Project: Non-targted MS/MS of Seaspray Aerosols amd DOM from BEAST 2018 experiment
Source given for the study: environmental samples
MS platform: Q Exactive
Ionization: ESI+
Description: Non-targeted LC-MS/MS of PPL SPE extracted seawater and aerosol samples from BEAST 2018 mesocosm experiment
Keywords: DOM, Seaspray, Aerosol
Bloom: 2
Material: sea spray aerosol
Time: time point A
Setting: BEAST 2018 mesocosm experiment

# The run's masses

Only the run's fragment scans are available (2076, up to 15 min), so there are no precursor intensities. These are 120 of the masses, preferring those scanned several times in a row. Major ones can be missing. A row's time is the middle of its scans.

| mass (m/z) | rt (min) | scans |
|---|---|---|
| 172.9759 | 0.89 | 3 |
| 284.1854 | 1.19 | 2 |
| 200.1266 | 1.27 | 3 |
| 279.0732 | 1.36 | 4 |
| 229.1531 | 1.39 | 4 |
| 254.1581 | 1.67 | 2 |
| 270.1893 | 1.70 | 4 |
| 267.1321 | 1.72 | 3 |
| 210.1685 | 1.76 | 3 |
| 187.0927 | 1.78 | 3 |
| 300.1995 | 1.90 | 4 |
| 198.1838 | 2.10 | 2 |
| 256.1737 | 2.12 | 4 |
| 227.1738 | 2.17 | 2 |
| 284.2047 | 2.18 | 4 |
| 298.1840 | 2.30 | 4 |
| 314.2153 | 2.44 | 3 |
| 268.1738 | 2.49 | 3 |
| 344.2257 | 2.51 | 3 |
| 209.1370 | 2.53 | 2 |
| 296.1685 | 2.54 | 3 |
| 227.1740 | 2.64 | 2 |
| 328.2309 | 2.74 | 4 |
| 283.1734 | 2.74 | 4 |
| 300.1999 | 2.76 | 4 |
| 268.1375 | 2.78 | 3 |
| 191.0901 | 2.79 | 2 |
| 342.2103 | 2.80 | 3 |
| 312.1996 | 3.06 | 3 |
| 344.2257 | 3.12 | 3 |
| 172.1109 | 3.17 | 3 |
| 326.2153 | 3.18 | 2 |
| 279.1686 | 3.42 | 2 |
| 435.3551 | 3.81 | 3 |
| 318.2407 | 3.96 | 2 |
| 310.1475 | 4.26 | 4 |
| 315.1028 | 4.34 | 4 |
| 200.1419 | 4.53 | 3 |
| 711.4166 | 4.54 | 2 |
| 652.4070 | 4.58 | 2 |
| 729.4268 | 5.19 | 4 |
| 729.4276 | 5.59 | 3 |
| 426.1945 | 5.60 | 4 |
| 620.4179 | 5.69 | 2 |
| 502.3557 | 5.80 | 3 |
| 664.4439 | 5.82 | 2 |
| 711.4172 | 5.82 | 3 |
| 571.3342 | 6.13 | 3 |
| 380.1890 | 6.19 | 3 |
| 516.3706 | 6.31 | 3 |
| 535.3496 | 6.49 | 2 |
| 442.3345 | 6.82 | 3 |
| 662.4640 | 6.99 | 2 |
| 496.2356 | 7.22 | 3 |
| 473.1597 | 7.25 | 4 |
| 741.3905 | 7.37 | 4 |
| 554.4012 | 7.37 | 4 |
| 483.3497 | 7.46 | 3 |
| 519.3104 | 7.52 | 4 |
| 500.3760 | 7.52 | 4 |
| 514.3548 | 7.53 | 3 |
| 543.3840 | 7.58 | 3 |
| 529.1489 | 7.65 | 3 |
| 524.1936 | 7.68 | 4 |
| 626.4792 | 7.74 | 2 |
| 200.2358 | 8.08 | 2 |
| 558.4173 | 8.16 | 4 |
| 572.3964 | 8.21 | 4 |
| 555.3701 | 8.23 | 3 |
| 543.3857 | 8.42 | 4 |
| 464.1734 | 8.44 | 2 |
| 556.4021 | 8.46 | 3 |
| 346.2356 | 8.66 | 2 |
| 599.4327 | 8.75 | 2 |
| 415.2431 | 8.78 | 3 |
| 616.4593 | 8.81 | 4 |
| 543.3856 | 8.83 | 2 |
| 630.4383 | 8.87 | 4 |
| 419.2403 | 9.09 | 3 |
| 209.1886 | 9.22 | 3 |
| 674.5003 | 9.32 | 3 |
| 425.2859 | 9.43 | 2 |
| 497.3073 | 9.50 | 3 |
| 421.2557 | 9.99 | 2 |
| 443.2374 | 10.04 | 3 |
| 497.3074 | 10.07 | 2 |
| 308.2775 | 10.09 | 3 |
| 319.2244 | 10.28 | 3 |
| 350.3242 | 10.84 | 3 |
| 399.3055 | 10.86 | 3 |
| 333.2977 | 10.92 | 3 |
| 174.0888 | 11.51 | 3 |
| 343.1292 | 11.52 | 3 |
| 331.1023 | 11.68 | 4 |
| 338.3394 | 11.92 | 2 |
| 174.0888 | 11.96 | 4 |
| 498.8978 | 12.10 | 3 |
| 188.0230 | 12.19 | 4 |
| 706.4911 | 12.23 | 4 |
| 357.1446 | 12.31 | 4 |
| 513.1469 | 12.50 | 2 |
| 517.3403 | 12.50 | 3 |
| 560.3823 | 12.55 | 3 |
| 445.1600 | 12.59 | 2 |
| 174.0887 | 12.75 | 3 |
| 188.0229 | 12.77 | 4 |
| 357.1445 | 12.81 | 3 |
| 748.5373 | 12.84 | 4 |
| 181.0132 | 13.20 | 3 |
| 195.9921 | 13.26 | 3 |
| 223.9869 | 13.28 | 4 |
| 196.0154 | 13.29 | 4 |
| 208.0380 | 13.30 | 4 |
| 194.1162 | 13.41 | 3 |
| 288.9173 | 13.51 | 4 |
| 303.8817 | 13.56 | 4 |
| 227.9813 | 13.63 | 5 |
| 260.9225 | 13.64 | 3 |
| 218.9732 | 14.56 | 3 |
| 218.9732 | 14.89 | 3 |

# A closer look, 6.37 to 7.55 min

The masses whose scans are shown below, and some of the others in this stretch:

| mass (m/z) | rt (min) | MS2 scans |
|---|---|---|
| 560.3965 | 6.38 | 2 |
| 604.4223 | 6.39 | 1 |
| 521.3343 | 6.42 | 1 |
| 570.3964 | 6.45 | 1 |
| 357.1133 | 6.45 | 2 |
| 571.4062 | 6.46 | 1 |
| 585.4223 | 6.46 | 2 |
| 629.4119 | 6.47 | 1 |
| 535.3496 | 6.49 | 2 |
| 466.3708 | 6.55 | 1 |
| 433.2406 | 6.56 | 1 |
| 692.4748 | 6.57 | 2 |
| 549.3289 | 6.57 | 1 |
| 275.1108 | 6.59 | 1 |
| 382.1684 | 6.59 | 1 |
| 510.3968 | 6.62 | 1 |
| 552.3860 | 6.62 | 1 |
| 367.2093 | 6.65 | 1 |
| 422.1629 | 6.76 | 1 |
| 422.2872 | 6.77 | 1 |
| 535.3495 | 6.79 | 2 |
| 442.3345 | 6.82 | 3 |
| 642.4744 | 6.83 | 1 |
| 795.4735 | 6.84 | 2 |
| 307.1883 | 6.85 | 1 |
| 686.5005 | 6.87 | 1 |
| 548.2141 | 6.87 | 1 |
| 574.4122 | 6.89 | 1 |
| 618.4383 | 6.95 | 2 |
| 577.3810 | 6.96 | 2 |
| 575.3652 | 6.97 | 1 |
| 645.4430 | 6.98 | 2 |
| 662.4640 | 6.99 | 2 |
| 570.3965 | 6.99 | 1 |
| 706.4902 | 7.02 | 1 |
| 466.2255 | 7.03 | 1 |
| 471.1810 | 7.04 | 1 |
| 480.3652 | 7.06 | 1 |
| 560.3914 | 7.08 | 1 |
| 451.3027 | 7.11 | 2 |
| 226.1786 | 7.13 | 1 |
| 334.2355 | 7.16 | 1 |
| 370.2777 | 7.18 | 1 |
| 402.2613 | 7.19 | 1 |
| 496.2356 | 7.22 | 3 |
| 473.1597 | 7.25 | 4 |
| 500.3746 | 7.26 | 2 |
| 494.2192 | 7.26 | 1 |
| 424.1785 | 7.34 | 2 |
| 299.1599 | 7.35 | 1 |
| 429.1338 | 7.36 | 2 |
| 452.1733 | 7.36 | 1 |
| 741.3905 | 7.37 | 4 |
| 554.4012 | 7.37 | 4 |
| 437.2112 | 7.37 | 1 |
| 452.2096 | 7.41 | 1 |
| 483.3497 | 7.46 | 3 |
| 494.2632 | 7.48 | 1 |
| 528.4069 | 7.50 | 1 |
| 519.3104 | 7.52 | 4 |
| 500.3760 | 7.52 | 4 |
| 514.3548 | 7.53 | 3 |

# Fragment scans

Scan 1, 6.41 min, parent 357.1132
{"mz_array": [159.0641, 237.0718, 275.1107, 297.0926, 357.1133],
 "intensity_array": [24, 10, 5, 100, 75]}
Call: Ion C14H22NaO9+, likely [M+Na]+ of C14H22O9; structure open. Estimated probability 1.00.
Peak assignments:
  357.1133 C14H22NaO9+ precursor
  297.0926 C12H18NaO7+
  275.1107 C12H19O7+
  237.0718 C10H14NaO5+
  159.0641 C7H11O4+
Ranked candidates for C14H22O9 [M+Na]+:
  [2-acetyloxy-3-(2,3-diacetyloxypropoxy)propyl] acetate, CC(=O)OCC(COCC(COC(C)=O)OC(C)=O)OC(C)=O: 43%
  CC(=O)OCC(COC(C)=O)OCC(COC(C)=O)OC(C)=O: 13%
  CC(=O)OCC(COC(C)=O)OC(COC(C)=O)COC(C)=O: 9%
  not listed: 35%

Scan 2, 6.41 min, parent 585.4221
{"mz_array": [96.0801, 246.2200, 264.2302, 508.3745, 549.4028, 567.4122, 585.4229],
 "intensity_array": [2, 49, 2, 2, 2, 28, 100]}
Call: Composition C35H57N2O5+; not identified further. Estimated probability 0.99.
Peak assignments:
  585.4229 C35H57N2O5+ precursor
  567.4122 C35H55N2O4+
  246.2200 C17H28N+
  96.0801 C6H10N+

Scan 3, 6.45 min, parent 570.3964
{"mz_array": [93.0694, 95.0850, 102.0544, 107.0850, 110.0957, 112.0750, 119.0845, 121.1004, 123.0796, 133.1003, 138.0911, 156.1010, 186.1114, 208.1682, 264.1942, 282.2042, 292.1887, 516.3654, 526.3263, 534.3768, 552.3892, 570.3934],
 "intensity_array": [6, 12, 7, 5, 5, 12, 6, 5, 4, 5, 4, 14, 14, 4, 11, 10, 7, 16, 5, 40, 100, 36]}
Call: Ion C31H56NO8+, likely [M+H]+ of C31H55NO8; structure open. Estimated probability 0.82.
Peak assignments:
  570.3934 C31H56NO8+ precursor
  534.3768 C31H52NO6+
  516.3654 C31H50NO5+
  292.1887 C17H26NO3+
  282.2042 C16H28NO3+
  264.1942 C16H26NO2+
  208.1682 C13H22NO+
  186.1114 C9H16NO3+
  156.1010 C8H14NO2+
  138.0911 C8H12NO+
  133.1003 C10H13+
  123.0796 C8H11O+
  121.1004 C9H13+
  119.0845 C9H11+
  112.0750 C6H10NO+
  110.0957 C7H12N+
  107.0850 C8H11+
  102.0544 C4H8NO2+
  95.0850 C7H11+
  93.0694 C7H9+

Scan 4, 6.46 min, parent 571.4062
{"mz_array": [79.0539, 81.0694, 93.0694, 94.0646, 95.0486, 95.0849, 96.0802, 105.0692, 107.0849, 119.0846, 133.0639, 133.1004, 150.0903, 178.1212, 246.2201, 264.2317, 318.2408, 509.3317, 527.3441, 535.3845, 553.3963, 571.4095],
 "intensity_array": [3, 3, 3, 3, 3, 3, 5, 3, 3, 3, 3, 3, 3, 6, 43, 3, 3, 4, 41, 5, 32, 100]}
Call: Composition C34H55N2O5+; not identified further. Estimated probability 0.98.
Peak assignments:
  571.4095 C34H55N2O5+ precursor
  553.3963 C34H53N2O4+
  535.3845 C34H51N2O3+
  527.3441 C31H47N2O5+
  318.2408 C20H32NO2+
  246.2201 C17H28N+
  178.1212 C11H16NO+
  150.0903 C9H12NO+
  133.1004 C10H13+
  133.0639 C9H9O+
  119.0846 C9H11+
  107.0849 C8H11+
  105.0692 C8H9+
  96.0802 C6H10N+
  95.0849 C7H11+
  95.0486 C6H7O+
  94.0646 C6H8N+
  93.0694 C7H9+
  81.0694 C6H9+
  79.0539 C6H7+

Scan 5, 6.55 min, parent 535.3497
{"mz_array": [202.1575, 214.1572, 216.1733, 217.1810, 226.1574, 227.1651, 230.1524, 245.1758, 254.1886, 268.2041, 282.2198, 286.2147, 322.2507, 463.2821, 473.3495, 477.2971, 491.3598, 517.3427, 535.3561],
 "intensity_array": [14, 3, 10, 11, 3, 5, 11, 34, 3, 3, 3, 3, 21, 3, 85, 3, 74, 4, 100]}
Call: Candidate ion formulas, none certain: C33H47N2O4+ 0.87. If right, neutral C33H46N2O4, [M+H]+. If C33H47N2O4+: assigned product ions: 491.3598 C32H47N2O2+, 473.3495 C32H45N2O+, 322.2507 C23H32N+, 230.1524 C15H20NO+, 216.1733 C15H22N+, 202.1575 C14H20N+. Neutral losses: CO2 to 491.3598.

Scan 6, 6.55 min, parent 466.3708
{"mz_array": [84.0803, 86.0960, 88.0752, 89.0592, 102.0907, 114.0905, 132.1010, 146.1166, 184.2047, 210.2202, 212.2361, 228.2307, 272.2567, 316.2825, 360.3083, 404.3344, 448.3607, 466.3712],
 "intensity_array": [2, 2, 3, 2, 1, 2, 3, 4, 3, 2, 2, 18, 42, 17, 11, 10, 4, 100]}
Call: Best ion formula, uncertain: C24H52NO7+. Estimated probability 0.51.
Peak assignments:
  466.3712 C24H52NO7+ precursor
  448.3607 C24H50NO6+
  404.3344 C22H46NO5+
  360.3083 C20H42NO4+
  316.2825 C18H38NO3+
  272.2567 C16H34NO2+
  228.2307 C14H30NO+
  210.2202 C14H28N+
  184.2047 C12H26N+
  146.1166 C7H16NO2+
  132.1010 C6H14NO2+
  114.0905 C6H12NO+
  88.0752 C4H10NO+
  86.0960 C5H12N+
  84.0803 C5H10N+

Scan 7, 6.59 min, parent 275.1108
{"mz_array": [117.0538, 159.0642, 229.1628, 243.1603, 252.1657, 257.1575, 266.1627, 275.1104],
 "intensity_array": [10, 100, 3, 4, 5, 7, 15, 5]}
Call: Best ion formula, uncertain: C12H19O7+. This spectrum alone may not be enough to confirm it. Estimated probability 0.73.
Peak assignments:
  275.1104 C12H19O7+ precursor
  159.0642 C7H11O4+
  117.0538 C5H9O3+

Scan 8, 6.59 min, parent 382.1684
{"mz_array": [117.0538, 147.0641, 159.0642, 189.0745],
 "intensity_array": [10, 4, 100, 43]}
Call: Ion C15H28NO10+, likely [M+NH4]+ of C15H24O10; structure open. Estimated probability 0.97.
Peak assignments:
  189.0745 C8H13O5+
  159.0642 C7H11O4+
  147.0641 C6H11O4+
  117.0538 C5H9O3+
Ranked candidates for C15H24O10 [M+NH4]+:
  CC(=O)OCC(COC(C)=O)OCOC(COC(C)=O)COC(C)=O (in silico): 6%
  CC(=O)OCC(COCOCC(COC(C)=O)OC(C)=O)OC(C)=O (in silico): 4%
  not listed: 90%

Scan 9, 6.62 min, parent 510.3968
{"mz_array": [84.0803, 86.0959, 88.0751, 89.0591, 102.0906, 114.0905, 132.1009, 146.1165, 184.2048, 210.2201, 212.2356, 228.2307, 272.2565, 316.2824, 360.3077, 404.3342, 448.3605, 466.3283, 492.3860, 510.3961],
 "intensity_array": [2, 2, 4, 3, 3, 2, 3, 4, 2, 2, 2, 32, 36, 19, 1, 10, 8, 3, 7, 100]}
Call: Best formula C26H55NO8 as [M+H]+; not identified further.
Peak assignments:
  510.3961 C26H56NO8+ precursor
  492.3860 C26H54NO7+
  448.3605 C24H50NO6+
  404.3342 C22H46NO5+
  316.2824 C18H38NO3+
  272.2565 C16H34NO2+
  228.2307 C14H30NO+
  212.2356 C14H30N+
  210.2201 C14H28N+
  184.2048 C12H26N+
  146.1165 C7H16NO2+
  132.1009 C6H14NO2+
  114.0905 C6H12NO+
  102.0906 C5H12NO+
  89.0591 C4H9O2+
  88.0751 C4H10NO+
  86.0959 C5H12N+
  84.0803 C5H10N+

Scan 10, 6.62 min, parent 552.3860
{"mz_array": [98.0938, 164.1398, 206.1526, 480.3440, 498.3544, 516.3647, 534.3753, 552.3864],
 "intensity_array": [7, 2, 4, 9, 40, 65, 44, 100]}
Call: Composition C31H54NO7+; not identified further. Estimated probability 0.99.
Peak assignments:
  552.3864 C31H54NO7+ precursor
  534.3753 C31H52NO6+
  516.3647 C31H50NO5+
  498.3544 C31H48NO4+
  480.3440 C31H46NO3+
  206.1526 C13H20NO+

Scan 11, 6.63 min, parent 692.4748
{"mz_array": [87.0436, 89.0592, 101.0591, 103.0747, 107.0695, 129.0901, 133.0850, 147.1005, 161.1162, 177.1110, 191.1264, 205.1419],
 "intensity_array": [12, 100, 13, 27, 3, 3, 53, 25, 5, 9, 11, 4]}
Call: Ion C32H70NO14+, likely [M+NH4]+ of C32H66O14; structure open. Estimated probability 0.81. Class: Organooxygen compounds.
Peak assignments:
  205.1419 C10H21O4+
  191.1264 C9H19O4+
  177.1110 C8H17O4+
  161.1162 C8H17O3+
  147.1005 C7H15O3+
  133.0850 C6H13O3+
  103.0747 C5H11O2+
  101.0591 C5H9O2+
  89.0592 C4H9O2+
  87.0436 C4H7O2+

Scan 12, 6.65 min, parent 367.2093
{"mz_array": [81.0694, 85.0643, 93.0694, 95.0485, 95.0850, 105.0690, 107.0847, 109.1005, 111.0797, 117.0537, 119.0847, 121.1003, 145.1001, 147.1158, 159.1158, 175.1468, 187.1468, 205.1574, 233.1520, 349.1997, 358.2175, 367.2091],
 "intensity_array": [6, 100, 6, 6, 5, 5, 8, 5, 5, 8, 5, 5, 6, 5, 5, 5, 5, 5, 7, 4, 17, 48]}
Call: Composition C20H31O6+; not identified further. Estimated probability 1.00.
Peak assignments:
  367.2091 C20H31O6+ precursor
  233.1520 C15H21O2+
  205.1574 C14H21O+
  187.1468 C14H19+
  175.1468 C13H19+
  159.1158 C12H15+
  147.1158 C11H15+
  145.1001 C11H13+
  121.1003 C9H13+
  119.0847 C9H11+
  117.0537 C5H9O3+
  111.0797 C7H11O+
  109.1005 C8H13+
  107.0847 C8H11+
  105.0690 C8H9+
  95.0850 C7H11+
  95.0485 C6H7O+
  93.0694 C7H9+
  85.0643 C5H9O+
  81.0694 C6H9+

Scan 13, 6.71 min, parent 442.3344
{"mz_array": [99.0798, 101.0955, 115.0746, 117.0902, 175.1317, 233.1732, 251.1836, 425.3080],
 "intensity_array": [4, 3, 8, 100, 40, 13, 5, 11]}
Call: [M+NH4]+ of C21H44O8, probably PPG (7), CC(O)COC(C)COC(C)COC(C)COC(C)COC(C)COC(C)CO. Estimated probability 0.76. Class: Organooxygen compounds.
Peak assignments:
  425.3080 C21H45O8+
  251.1836 C12H27O5+
  233.1732 C12H25O4+
  175.1317 C9H19O3+
  117.0902 C6H13O2+
  115.0746 C6H11O2+
  99.0798 C6H11O+
Ranked candidates for C21H44O8 [M+NH4]+:
  PPG (7), CC(O)COC(C)COC(C)COC(C)COC(C)COC(C)COC(C)CO: 76%
  CC(O)COCC(C)OCC(C)OCC(C)OCC(C)OCC(C)OCC(C)O: 4%
  not listed: 20%

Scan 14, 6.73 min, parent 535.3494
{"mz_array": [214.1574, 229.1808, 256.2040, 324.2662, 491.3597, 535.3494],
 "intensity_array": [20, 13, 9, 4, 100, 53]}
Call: Best ion formula, uncertain: C33H47N2O4+. Estimated probability 0.85.
Peak assignments:
  535.3494 C33H47N2O4+ precursor
  491.3597 C32H47N2O2+
  324.2662 C23H34N+
  256.2040 C18H26N+
  229.1808 C16H23N+•
  214.1574 C15H20N+

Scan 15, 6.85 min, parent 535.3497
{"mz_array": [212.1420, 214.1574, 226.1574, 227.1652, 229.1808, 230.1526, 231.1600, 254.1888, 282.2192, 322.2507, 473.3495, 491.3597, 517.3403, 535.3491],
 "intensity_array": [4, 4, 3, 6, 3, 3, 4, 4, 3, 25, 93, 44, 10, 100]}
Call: Best ion formula, uncertain: C33H47N2O4+. Estimated probability 0.75.
Peak assignments:
  535.3491 C33H47N2O4+ precursor
  517.3403 C33H45N2O3+
  491.3597 C32H47N2O2+
  473.3495 C32H45N2O+
  322.2507 C23H32N+

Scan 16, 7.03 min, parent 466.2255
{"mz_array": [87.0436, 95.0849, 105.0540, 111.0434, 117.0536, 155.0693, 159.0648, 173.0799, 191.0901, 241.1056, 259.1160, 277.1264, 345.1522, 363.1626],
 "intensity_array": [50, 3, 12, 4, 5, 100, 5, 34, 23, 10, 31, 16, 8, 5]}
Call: [M+NH4]+ of C20H32O11, probably CC(O)CC(=O)OC(C)CC(=O)OC(C)CC(=O)OC(C)CC(=O)OC(C)CC(=O)O. Estimated probability 0.72. Class: Carboxylic acids and derivatives.
Peak assignments:
  363.1626 C16H27O9+
  345.1522 C16H25O8+
  277.1264 C12H21O7+
  259.1160 C12H19O6+
  241.1056 C12H17O5+
  191.0901 C8H15O5+
  173.0799 C8H13O4+
  159.0648 C7H11O4+
  155.0693 C8H11O3+
  117.0536 C5H9O3+
  105.0540 C4H9O3+
  87.0436 C4H7O2+
Ranked candidates for C20H32O11 [M+NH4]+:
  CC(O)CC(=O)OC(C)CC(=O)OC(C)CC(=O)OC(C)CC(=O)OC(C)CC(=O)O: 72%
  not listed: 28%

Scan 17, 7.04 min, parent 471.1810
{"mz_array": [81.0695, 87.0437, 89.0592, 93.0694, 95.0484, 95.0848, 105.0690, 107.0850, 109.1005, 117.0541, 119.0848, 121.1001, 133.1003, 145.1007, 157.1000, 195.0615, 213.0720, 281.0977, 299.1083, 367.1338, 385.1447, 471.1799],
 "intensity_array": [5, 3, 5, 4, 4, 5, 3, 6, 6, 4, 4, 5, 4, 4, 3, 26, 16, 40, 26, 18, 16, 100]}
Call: Elutes with scan 16, and the two masses fit one molecule, C20H32O11, as [M+NH4]+ there and [M+Na]+ here. [M+Na]+ of C20H32O11, probably CC(O)CC(=O)OC(C)CC(=O)OC(C)CC(=O)OC(C)CC(=O)OC(C)CC(=O)O. Estimated probability 0.73. Class: Carboxylic acids and derivatives.
Peak assignments:
  471.1799 C20H32NaO11+ precursor
  385.1447 C16H26NaO9+
  367.1338 C16H24NaO8+
  299.1083 C12H20NaO7+
  281.0977 C12H18NaO6+
  213.0720 C8H14NaO5+
  195.0615 C8H12NaO4+
  157.1000 C12H13+
  145.1007 C11H13+
  133.1003 C10H13+
  121.1001 C9H13+
  119.0848 C9H11+
  117.0541 C5H9O3+
  109.1005 C8H13+
  107.0850 C8H11+
  105.0690 C8H9+
  95.0848 C7H11+
  95.0484 C6H7O+
  93.0694 C7H9+
  89.0592 C4H9O2+
  87.0437 C4H7O2+
  81.0695 C6H9+
Ranked candidates for C20H32O11 [M+Na]+:
  CC(O)CC(=O)OC(C)CC(=O)OC(C)CC(=O)OC(C)CC(=O)OC(C)CC(=O)O: 73%
  not listed: 27%

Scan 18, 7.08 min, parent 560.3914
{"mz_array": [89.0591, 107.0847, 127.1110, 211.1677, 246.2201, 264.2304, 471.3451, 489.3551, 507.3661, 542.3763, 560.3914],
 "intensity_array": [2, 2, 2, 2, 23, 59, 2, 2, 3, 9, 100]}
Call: Candidate ion formulas, none certain: C33H54NO6+ 0.61. If C33H54NO6+: assigned product ions: 507.3661 C30H51O6+, 264.2304 C17H30NO+, 246.2201 C17H28N+.

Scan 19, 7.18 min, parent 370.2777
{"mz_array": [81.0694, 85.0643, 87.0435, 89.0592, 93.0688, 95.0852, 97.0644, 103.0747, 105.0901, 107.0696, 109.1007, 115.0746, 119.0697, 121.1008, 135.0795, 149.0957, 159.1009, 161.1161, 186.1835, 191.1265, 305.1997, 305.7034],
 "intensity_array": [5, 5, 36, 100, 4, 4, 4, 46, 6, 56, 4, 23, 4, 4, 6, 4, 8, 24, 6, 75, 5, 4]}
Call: Ion C17H40NO7+, likely [M+NH4]+ of C17H36O7; structure open. Estimated probability 0.82.
Peak assignments:
  191.1265 C9H19O4+
  186.1835 C11H24NO+
  161.1161 C8H17O3+
  159.1009 C8H15O3+
  135.0795 C9H11O+
  121.1008 C9H13+
  115.0746 C6H11O2+
  107.0696 C4H11O3+
  105.0901 C5H13O2+
  103.0747 C5H11O2+
  93.0688 C7H9+
  89.0592 C4H9O2+
  87.0435 C4H7O2+
  85.0643 C5H9O+
  81.0694 C6H9+

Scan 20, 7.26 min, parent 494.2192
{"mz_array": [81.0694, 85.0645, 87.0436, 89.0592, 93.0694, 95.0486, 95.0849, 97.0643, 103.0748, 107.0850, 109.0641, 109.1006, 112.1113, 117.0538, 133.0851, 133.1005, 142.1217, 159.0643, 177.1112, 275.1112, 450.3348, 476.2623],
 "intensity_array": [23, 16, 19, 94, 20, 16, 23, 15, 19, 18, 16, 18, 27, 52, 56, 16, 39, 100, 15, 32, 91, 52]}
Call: Small ions: 159.0643 C7H11O4+, 142.1217 C8H16NO+, 133.1005 C10H13+, 133.0851 C6H13O3+, 117.0538 C5H9O3+, 112.1113 C7H14N+, 109.1006 C8H13+, 109.0641 C7H9O+, 107.0850 C8H11+, 103.0748 C5H11O2+, 97.0643 C6H9O+, 95.0849 C7H11+, 95.0486 C6H7O+, 93.0694 C7H9+, 89.0592 C4H9O2+, 87.0436 C4H7O2+, 85.0645 C5H9O+, 81.0694 C6H9+. Often a marker: 133.0851 (polyethylene glycol unit), 89.0592 (polyethylene glycol unit); isomers are possible.

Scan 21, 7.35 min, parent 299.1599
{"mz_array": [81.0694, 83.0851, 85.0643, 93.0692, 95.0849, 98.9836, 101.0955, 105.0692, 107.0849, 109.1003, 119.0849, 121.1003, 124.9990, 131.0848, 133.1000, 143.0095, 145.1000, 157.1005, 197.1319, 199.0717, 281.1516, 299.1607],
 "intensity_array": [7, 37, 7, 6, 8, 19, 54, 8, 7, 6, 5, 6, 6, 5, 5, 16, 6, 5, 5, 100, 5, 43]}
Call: [M+H]+ of C12H27O6P; probably Bis(2-butoxyethyl) hydrogen phosphate, CCCCOCCOP(=O)(O)OCCOCCCC or a near isomer. Estimated probability 0.82. Class: Organic phosphoric acids and derivatives.
Peak assignments:
  299.1607 C12H28O6P+ precursor
  199.0717 C6H16O5P+
  157.1005 C12H13+
  145.1000 C11H13+
  143.0095 C2H8O5P+
  133.1000 C10H13+
  131.0848 C10H11+
  124.9990 C2H6O4P+
  121.1003 C9H13+
  119.0849 C9H11+
  109.1003 C8H13+
  107.0849 C8H11+
  105.0692 C8H9+
  101.0955 C6H13O+
  98.9836 H4O4P+
  95.0849 C7H11+
  93.0692 C7H9+
  85.0643 C5H9O+
  83.0851 C6H11+
  81.0694 C6H9+
Ranked candidates for C12H27O6P [M+H]+:
  Bis(2-butoxyethyl) hydrogen phosphate, CCCCOCCOP(=O)(O)OCCOCCCC: 15%
  not listed: 85%

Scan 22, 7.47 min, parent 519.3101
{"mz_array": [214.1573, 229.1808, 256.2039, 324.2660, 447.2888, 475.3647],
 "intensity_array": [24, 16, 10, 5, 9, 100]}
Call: Best ion formula, uncertain: C24H48NaO10+. A better scan would help confirm this. Some main peaks are unassigned, so the spectrum may be mixed.

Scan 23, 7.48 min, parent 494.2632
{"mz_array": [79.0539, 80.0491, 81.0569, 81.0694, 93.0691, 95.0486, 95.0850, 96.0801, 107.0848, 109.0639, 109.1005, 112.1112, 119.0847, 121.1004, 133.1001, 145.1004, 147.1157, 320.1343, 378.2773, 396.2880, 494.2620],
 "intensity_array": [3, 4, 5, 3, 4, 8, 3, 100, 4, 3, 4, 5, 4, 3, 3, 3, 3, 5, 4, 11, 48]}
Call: Candidate ion formulas, none certain: C26H41NO6P+ 0.88. If right, neutral C26H40NO6P, [M+H]+. If C26H41NO6P+: fragments: 396.2880 C26H38NO2+, 119.0847 C9H11+, 112.1112 C7H14N+, 109.1005 C8H13+, 96.0801 C6H10N+, 95.0486 C6H7O+. Neutral losses: H3PO4 to 396.2880.

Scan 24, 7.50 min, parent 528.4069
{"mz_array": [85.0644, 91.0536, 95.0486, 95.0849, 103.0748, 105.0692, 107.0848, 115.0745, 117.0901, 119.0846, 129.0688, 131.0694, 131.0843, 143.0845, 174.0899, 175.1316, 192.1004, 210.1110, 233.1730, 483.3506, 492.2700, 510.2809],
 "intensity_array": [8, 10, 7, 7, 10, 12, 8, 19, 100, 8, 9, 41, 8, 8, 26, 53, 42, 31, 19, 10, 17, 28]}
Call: Best ion formula, uncertain: C26H58NO9+. Estimated probability 0.89. Class: Organooxygen compounds. A better scan would help confirm this.
Peak assignments:
  483.3506 C24H51O9+
  233.1730 C12H25O4+
  210.1110 C11H16NO3+
  192.1004 C11H14NO2+
  175.1316 C9H19O3+
  174.0899 C11H12NO+
  143.0845 C11H11+
  131.0843 C10H11+
  131.0694 C6H11O3+
  129.0688 C10H9+
  119.0846 C9H11+
  117.0901 C6H13O2+
  115.0745 C6H11O2+
  107.0848 C8H11+
  105.0692 C8H9+
  103.0748 C5H11O2+
  95.0849 C7H11+
  95.0486 C6H7O+
  91.0536 C7H7+
  85.0644 C5H9O+

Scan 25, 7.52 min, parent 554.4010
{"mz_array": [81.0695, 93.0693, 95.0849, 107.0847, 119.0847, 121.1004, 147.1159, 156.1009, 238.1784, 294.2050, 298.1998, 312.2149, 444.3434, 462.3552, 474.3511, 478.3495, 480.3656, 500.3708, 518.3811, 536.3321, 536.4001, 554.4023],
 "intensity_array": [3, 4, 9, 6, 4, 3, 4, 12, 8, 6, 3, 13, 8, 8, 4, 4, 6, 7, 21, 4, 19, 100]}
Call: Best ion formula, uncertain: C31H56NO7+. Estimated probability 0.77.
Peak assignments:
  554.4023 C31H56NO7+ precursor
  518.3811 C31H52NO5+
  500.3708 C31H50NO4+
  480.3656 C28H50NO5+
  478.3495 C28H48NO5+
  462.3552 C28H48NO4+
  444.3434 C28H46NO3+
  312.2149 C17H30NO4+
  298.1998 C16H28NO4+
  294.2050 C17H28NO3+
  238.1784 C14H24NO2+
  156.1009 C8H14NO2+
  147.1159 C11H15+
  121.1004 C9H13+
  119.0847 C9H11+
  107.0847 C8H11+
  95.0849 C7H11+
  93.0693 C7H9+
  81.0695 C6H9+

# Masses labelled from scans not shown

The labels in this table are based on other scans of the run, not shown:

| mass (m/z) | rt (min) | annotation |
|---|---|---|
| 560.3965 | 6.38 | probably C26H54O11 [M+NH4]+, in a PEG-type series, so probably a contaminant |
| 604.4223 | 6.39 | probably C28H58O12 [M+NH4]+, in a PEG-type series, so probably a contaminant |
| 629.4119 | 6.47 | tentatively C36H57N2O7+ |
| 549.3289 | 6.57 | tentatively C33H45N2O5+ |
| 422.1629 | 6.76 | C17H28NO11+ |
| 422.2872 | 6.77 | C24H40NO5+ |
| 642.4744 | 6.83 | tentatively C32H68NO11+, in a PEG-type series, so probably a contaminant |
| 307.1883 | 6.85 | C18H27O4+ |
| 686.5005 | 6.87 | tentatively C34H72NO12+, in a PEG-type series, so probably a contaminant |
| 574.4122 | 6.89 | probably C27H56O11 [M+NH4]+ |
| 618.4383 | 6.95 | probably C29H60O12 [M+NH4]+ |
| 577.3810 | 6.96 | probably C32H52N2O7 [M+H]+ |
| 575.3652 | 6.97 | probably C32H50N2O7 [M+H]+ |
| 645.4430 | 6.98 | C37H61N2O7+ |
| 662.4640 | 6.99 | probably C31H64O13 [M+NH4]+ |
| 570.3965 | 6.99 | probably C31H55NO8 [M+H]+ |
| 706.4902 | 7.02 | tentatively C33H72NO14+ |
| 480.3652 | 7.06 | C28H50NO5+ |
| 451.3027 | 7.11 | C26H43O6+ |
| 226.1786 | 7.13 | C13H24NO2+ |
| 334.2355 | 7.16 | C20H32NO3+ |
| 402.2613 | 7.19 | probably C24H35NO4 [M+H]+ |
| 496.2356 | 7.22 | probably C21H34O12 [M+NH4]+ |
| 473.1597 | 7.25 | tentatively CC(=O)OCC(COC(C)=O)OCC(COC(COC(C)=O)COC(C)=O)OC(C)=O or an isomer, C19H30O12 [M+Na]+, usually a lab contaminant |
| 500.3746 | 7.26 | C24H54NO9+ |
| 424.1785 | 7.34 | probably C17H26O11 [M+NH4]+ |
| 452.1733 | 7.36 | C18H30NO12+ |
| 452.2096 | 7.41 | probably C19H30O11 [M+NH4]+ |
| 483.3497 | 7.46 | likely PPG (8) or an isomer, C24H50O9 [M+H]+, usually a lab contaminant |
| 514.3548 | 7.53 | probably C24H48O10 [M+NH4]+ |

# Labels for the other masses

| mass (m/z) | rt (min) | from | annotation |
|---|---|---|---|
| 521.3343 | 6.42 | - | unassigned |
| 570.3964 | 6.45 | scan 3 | probably C31H55NO8 [M+H]+ |
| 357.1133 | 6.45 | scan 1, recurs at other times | probably C14H22O9 [M+Na]+ (perhaps background, or a peak's tail) |
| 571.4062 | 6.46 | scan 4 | C34H55N2O5+ |
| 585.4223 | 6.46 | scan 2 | C35H57N2O5+ |
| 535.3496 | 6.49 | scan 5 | unassigned |
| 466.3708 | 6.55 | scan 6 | tentatively C24H52NO7+, in a PEG-type series, so probably a contaminant |
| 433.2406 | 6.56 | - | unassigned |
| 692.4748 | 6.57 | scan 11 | probably C32H66O14 [M+NH4]+, in a PEG-type series, so probably a contaminant |
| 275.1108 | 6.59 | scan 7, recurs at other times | tentatively C12H19O7+ (perhaps background, or a peak's tail) |
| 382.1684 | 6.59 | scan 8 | probably C15H24O10 [M+NH4]+ |
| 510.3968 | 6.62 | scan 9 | probably C26H55NO8 [M+H]+, in a PEG-type series, so probably a contaminant |
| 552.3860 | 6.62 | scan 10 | C31H54NO7+ |
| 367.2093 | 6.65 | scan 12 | C20H31O6+ |
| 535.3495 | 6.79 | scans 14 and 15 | tentatively C33H47N2O4+ |
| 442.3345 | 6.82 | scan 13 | likely PPG (7), C21H44O8 [M+NH4]+, usually a lab contaminant |
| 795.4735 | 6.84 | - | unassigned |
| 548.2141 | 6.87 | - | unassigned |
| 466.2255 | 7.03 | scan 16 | likely CC(O)CC(=O)OC(C)CC(=O)OC(C)CC(=O)OC(C)CC(=O)OC(C)CC(=O)O, C20H32O11 [M+NH4]+ |
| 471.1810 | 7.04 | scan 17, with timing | probably [M+Na]+ of the molecule that gives 466.2255 (C20H32O11) |
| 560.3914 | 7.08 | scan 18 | unassigned |
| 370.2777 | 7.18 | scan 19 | probably C17H36O7 [M+NH4]+ |
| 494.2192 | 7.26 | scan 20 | unassigned |
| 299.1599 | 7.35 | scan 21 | likely Bis(2-butoxyethyl) hydrogen phosphate or an isomer, C12H27O6P [M+H]+, usually a lab contaminant |
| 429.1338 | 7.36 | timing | probably [M+Na]+ of the molecule that gives 424.1785 (C17H26O11) |
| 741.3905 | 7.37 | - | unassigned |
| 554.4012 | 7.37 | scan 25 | tentatively C31H56NO7+ |
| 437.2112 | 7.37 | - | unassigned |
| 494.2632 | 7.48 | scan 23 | unassigned |
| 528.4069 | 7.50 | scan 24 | tentatively C26H58NO9+ |
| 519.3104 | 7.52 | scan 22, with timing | probably [M+Na]+ of the molecule that gives 514.3548 (C24H48O10) |
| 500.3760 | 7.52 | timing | probably [M+NH4]+ of the molecule that gives 483.3497 (likely PPG (8) or an isomer), usually a lab contaminant |

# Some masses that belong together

- At 7.03 min, 2 masses probably come from one molecule, likely CC(O)CC(=O)OC(C)CC(=O)OC(C)CC(=O)OC(C)CC(=O)OC(C)CC(=O)O (C20H32O11): 466.2255 [M+NH4]+ and 471.1810 [M+Na]+.
- At 7.34 min, 2 masses probably come from one molecule, C17H26O11: 424.1785 [M+NH4]+ and 429.1338 [M+Na]+.
- At 7.46 min, 2 masses probably come from one molecule, likely PPG (8) or an isomer (C24H50O9), usually a lab contaminant: 483.3497 [M+H]+ and 500.3760 [M+NH4]+.
- At 7.53 min, 2 masses probably come from one molecule, C24H48O10: 514.3548 [M+NH4]+ and 519.3104 [M+Na]+.